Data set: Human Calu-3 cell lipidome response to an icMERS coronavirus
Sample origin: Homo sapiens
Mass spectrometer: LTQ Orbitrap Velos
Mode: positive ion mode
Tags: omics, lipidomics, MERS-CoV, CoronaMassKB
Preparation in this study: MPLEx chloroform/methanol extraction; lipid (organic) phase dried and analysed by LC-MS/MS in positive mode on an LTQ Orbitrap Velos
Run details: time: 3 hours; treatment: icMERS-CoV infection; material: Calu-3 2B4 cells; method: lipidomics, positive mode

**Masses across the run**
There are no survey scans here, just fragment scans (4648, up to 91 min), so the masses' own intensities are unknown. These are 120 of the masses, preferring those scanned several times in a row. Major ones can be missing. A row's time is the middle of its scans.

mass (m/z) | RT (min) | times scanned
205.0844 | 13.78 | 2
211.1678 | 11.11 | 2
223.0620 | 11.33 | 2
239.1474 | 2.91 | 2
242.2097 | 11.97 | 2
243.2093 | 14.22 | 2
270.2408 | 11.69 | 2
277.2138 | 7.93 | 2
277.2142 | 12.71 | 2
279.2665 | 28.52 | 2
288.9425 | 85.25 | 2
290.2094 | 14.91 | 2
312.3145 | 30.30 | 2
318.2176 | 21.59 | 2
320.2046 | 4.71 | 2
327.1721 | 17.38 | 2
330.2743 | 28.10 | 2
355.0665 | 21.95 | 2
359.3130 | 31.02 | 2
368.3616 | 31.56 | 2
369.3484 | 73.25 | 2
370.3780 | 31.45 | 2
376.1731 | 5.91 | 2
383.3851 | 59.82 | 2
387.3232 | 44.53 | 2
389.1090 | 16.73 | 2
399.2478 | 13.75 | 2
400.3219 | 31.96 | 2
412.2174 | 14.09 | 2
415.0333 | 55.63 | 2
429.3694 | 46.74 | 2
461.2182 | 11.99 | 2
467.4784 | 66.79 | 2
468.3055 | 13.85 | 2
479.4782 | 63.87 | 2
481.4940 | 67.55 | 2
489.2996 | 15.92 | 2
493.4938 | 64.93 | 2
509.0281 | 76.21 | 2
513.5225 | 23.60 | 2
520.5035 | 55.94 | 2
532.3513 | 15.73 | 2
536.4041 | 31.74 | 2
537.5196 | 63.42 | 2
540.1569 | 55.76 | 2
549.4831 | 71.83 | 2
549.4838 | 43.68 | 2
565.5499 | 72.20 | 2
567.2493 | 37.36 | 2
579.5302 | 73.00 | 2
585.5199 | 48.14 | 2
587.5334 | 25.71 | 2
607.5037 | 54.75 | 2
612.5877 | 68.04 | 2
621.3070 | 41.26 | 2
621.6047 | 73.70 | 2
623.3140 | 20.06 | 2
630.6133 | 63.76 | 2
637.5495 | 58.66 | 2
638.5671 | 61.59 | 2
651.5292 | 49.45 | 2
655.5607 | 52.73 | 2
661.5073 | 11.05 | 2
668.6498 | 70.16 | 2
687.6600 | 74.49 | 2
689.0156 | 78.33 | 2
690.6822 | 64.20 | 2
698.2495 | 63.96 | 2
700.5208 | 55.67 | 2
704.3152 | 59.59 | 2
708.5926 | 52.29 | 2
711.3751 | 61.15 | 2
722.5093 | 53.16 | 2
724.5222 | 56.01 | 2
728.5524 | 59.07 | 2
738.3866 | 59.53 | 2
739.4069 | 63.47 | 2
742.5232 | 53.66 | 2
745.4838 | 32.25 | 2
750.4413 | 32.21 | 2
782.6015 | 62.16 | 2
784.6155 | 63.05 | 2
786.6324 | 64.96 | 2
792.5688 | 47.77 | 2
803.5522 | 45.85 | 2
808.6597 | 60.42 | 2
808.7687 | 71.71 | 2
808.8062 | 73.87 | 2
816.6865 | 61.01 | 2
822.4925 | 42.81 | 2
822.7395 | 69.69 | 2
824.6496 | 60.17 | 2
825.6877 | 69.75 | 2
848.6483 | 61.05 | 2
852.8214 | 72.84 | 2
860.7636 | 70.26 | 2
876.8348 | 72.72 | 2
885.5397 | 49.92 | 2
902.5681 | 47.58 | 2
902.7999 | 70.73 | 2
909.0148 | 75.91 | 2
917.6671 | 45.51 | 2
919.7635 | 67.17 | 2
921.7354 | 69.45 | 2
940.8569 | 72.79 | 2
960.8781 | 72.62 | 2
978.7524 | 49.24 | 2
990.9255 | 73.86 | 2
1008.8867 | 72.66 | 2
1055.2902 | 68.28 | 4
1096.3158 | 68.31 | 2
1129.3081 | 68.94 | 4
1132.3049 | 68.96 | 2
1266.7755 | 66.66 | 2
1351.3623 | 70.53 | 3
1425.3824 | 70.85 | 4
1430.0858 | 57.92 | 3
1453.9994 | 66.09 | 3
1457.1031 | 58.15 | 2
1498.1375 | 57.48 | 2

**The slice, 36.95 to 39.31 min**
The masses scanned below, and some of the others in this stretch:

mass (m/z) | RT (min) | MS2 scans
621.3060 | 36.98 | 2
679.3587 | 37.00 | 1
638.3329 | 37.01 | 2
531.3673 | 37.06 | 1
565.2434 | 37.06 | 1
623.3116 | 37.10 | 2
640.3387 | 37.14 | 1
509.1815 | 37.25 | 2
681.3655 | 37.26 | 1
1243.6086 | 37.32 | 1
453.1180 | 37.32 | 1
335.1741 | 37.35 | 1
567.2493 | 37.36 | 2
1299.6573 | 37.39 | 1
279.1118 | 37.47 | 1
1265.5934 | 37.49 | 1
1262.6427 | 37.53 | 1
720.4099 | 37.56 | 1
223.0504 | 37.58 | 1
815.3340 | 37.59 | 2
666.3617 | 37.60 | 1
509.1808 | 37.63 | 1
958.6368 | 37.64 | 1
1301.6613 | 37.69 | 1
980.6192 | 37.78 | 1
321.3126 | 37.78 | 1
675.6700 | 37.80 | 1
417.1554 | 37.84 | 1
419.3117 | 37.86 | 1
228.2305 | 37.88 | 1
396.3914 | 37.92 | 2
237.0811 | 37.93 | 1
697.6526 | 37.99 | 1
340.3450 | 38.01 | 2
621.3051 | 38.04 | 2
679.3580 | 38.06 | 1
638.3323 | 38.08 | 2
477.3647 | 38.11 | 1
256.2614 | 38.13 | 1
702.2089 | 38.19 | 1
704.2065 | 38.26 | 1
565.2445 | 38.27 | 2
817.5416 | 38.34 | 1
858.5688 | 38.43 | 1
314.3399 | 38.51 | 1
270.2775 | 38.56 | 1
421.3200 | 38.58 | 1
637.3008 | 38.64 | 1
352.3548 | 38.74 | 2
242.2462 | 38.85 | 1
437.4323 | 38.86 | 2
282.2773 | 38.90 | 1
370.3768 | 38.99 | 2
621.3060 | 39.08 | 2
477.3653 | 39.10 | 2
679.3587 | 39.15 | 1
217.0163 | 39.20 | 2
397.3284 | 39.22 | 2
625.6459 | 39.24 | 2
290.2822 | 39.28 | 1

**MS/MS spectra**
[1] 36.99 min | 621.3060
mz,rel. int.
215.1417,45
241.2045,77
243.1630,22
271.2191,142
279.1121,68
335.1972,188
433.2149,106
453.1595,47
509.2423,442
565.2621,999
Composition C33H51O7P2+; not identified further. A better scan would help confirm this.

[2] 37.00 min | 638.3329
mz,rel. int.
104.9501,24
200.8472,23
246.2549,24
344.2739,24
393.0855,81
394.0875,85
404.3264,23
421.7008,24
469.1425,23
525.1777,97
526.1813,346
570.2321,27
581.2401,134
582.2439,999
Ion formula probably C33H54NO7P2+. Another ion of the same compound would help confirm this. Some main peaks are unassigned, so the spectrum may be mixed.

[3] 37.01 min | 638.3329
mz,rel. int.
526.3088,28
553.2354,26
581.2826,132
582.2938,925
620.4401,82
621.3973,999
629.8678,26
Ion formula probably C33H54NO7P2+. Another ion of the same compound would help confirm this.

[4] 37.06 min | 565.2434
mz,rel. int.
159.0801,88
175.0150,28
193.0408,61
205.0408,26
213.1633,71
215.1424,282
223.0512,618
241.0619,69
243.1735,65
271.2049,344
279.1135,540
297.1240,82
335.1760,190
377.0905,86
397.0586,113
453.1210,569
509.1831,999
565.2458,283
Ion formula probably C29H43O7P2+. Estimated probability 0.58.
Assigned peaks: m/z 565.2458 precursor; m/z 509.1831 C25H35O7P2+ loss of C4H8; m/z 453.1210 C21H27O7P2+; m/z 397.0586 C17H19O7P2+; m/z 377.0905 C15H23O7P2+; m/z 335.1760 C19H28O3P+; m/z 297.1240 C15H22O4P+; m/z 279.1135 C15H20O3P+; m/z 271.2049 C19H27O+; m/z 243.1735 C17H23O+; m/z 241.0619 C11H14O4P+; m/z 223.0512 C11H12O3P+; m/z 215.1424 C15H19O+; m/z 213.1633 C16H21+; m/z 159.0801 C11H11O+

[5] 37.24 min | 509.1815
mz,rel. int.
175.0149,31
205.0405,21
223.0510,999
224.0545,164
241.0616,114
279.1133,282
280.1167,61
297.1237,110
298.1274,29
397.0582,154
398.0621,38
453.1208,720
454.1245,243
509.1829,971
Likely metal adduct ion. Estimated probability 0.66.

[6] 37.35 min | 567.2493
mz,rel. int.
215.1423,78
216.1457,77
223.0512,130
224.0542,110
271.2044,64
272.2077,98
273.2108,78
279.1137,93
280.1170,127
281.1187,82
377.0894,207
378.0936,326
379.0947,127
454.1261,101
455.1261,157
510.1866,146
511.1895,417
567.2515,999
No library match. Formula: undetermined. Losses from the precursor: C4H8 to 511.1895.

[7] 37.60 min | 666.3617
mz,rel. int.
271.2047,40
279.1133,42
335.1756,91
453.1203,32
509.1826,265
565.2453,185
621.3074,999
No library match. Tentative formulas, best first: C29H57NNaO14+, score 0.25. Losses from the precursor: C2H7N to 621.3074.

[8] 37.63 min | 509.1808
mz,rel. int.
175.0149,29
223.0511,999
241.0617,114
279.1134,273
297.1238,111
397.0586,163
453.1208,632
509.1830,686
Likely metal adduct ion. Estimated probability 0.66.

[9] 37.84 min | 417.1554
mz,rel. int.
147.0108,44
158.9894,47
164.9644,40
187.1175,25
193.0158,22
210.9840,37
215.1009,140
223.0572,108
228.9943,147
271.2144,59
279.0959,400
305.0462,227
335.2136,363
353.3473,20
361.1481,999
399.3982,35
Ion formula probably C19H31O6P2+. A better scan would help confirm this. Some main peaks are unassigned, so the spectrum may be mixed.

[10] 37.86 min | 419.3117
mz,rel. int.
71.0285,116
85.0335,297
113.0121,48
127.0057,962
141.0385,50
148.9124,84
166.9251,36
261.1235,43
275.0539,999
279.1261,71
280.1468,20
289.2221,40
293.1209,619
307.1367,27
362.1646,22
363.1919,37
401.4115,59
Ion formula probably C26H43O4+. A better scan would help confirm this. Some main peaks are unassigned, so the spectrum may be mixed.

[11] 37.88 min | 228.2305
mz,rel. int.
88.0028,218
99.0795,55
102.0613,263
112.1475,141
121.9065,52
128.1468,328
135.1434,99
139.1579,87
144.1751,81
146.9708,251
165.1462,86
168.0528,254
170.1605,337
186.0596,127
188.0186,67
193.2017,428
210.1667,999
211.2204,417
Ion formula probably C14H30NO+. Some main peaks are unassigned, so the spectrum may be mixed.

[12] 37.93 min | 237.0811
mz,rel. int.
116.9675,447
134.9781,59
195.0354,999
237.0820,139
Likely inorganic or metal-containing ion. Estimated probability 0.93.

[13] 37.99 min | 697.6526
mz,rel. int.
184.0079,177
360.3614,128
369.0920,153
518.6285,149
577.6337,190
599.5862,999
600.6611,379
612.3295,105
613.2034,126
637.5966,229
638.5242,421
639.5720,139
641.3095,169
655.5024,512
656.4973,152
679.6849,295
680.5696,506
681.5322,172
Likely inorganic or metal-containing ion. Estimated probability 0.65.

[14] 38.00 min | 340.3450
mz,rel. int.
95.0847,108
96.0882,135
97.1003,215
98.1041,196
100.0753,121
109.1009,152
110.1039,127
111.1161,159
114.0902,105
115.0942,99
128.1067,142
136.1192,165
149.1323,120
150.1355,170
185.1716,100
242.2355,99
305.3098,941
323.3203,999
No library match. Formula: undetermined. Losses from the precursor: NH3 to 323.3203, H2O + NH3 to 305.3098. Fragments with one fitting formula: 128.1067 C7H14NO+, 111.1161 C8H15+, 109.1009 C8H13+, 100.0753 C5H10NO+, 97.1003 C7H13+, 95.0847 C7H11+.

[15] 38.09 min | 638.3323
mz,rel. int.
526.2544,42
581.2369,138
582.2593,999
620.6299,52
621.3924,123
Ion formula probably C33H54NO7P2+. Another ion of the same compound would help confirm this. Some main peaks are unassigned, so the spectrum may be mixed.

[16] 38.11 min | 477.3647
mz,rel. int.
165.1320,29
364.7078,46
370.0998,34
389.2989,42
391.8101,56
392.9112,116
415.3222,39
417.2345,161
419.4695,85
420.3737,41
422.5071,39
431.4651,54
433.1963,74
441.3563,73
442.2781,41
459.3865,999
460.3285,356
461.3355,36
Ion formula probably C28H49N2O4+. A better scan would help confirm this.

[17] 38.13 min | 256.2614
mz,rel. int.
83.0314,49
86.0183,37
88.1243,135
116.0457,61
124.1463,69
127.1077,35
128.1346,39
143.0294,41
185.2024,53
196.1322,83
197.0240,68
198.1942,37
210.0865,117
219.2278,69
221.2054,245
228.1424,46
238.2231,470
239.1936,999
Ion formula probably C16H34NO+. A better scan would help confirm this. Some main peaks are unassigned, so the spectrum may be mixed.

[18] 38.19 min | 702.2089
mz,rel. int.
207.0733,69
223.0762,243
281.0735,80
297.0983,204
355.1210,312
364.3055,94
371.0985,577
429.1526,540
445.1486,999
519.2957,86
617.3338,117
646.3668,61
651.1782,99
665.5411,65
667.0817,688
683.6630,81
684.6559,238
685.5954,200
Likely siloxane background ion. A better scan would help confirm this. Estimated probability 0.93.

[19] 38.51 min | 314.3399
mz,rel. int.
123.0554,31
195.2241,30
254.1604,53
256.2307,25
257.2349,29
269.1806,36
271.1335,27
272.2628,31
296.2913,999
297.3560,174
Ion formula probably C20H44NO+. A better scan would help confirm this.

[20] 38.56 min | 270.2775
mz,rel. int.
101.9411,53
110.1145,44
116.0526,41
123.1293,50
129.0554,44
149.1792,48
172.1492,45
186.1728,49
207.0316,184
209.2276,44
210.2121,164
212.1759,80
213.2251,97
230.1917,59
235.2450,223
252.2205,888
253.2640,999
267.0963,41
Ion formula probably C17H36NO+. A better scan would help confirm this. Some main peaks are unassigned, so the spectrum may be mixed.

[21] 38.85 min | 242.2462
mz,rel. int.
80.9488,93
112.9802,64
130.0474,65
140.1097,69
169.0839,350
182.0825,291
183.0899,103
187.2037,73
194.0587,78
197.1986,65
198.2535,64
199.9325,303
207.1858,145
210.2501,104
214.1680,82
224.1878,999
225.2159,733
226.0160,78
Ion formula probably C15H32NO+. Some main peaks are unassigned, so the spectrum may be mixed.

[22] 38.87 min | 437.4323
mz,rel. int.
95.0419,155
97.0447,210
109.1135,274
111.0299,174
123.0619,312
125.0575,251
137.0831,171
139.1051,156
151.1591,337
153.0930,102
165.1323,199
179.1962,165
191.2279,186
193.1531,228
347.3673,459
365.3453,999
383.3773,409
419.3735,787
Ion formula probably C29H57O2+. A better scan would help confirm this. Some main peaks are unassigned, so the spectrum may be mixed.

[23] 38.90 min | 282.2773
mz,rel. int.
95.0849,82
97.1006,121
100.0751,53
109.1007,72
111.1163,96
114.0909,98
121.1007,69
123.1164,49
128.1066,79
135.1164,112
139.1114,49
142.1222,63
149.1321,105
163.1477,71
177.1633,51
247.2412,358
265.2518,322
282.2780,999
A weak lead: FA 18:1 amide, C18H35NO, [M+H]+. Estimated probability 0.61.
Assigned peaks: m/z 282.2780 precursor; m/z 265.2518 C18H33O+ loss of NH3; m/z 247.2412 C18H31+ loss of H2O + NH3; m/z 149.1321 C11H17+; m/z 142.1222 C8H16NO+; m/z 139.1114 C9H15O+; m/z 135.1164 C10H15+; m/z 128.1066 C7H14NO+; m/z 123.1164 C9H15+; m/z 121.1007 C9H13+; m/z 114.0909 C6H12NO+; m/z 111.1163 C8H15+; m/z 109.1007 C8H13+; m/z 100.0751 C5H10NO+; m/z 97.1006 C7H13+; m/z 95.0849 C7H11+

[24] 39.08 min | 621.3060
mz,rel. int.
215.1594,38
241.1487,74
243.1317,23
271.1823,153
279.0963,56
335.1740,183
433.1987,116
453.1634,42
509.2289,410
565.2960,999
Composition C33H51O7P2+; not identified further. A better scan would help confirm this. Some main peaks are unassigned, so the spectrum may be mixed.

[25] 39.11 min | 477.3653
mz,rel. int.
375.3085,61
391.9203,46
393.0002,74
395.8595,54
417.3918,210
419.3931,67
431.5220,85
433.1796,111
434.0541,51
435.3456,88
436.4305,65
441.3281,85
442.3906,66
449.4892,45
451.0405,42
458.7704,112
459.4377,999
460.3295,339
Ion formula probably C28H49N2O4+. A better scan would help confirm this.

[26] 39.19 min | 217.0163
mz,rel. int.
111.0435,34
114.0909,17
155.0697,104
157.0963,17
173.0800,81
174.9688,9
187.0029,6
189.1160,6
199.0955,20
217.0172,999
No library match. Formula: undetermined. Fragments with one fitting formula: 111.0435 C6H7O2+.

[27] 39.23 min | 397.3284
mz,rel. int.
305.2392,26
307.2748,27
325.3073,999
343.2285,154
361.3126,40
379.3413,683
Ion formula probably C24H45O4+. A better scan would help confirm this.

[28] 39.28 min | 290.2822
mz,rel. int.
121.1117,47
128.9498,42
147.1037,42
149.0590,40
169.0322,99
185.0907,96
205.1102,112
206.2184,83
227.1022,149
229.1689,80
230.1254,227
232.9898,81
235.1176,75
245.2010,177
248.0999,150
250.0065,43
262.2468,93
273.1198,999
Ion formula probably C20H36N+. A better scan would help confirm this.

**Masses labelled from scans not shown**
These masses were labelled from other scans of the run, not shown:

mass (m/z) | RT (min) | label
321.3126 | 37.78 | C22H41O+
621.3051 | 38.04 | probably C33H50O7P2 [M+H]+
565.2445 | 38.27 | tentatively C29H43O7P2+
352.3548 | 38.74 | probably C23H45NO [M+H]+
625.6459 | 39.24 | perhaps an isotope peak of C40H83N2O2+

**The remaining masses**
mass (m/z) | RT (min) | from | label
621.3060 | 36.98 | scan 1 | probably C33H51O7P2+
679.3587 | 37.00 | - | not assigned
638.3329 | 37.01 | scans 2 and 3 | tentatively C33H54NO7P2+ (the spectrum may be mixed)
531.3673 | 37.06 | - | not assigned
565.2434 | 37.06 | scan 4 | tentatively C29H43O7P2+
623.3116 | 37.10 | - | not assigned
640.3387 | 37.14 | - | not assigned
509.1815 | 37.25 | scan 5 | probably a metal adduct ion
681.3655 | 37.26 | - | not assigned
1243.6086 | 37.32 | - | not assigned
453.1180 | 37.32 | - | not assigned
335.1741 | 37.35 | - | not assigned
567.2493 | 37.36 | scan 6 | not assigned
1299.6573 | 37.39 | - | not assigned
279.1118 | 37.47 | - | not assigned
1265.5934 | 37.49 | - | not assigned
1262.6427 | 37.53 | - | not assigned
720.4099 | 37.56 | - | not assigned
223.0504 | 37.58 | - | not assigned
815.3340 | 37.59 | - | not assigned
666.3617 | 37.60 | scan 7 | not assigned
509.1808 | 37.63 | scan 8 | probably a metal adduct ion
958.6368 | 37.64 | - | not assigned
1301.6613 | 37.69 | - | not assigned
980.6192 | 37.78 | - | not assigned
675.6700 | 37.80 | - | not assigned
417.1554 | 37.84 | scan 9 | tentatively C19H31O6P2+ (the spectrum may be mixed)
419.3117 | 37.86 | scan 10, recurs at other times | tentatively C26H43O4+ (the spectrum may be mixed) (perhaps background, or a peak's tail)
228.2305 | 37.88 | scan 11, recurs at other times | tentatively C14H30NO+ (the spectrum may be mixed) (perhaps background, or a peak's tail)
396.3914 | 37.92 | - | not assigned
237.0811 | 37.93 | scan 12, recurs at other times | probably an inorganic or metal-containing ion (perhaps background, or a peak's tail)
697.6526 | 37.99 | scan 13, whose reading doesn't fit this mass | not assigned
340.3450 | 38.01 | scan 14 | not assigned
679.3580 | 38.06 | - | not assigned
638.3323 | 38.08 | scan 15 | tentatively C33H54NO7P2+ (the spectrum may be mixed)
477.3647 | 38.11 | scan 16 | tentatively C28H49N2O4+
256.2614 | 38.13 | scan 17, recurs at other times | tentatively C16H34NO+ (the spectrum may be mixed) (perhaps background, or a peak's tail)
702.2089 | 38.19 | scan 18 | probably a siloxane background ion
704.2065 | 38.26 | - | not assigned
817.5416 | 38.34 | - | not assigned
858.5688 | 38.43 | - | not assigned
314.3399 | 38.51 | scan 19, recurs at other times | tentatively C20H44NO+ (perhaps background, or a peak's tail)
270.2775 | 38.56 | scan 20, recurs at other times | tentatively C17H36NO+ (the spectrum may be mixed) (perhaps background, or a peak's tail)
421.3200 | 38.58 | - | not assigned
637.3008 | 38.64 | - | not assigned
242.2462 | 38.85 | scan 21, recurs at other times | tentatively C15H32NO+ (the spectrum may be mixed) (perhaps background, or a peak's tail)
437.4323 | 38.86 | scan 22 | tentatively C29H57O2+ (the spectrum may be mixed)
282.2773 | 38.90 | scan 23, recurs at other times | tentatively FA 18:1 amide, C18H35NO [M+H]+, usually a lab contaminant (perhaps background, or a peak's tail)
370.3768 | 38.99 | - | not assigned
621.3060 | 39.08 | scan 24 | probably C33H51O7P2+ (the spectrum may be mixed)
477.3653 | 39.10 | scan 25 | tentatively C28H49N2O4+
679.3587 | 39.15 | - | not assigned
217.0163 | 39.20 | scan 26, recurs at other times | not assigned (perhaps background, or a peak's tail)
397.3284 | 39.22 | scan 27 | tentatively C24H45O4+
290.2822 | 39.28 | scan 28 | tentatively C20H36N+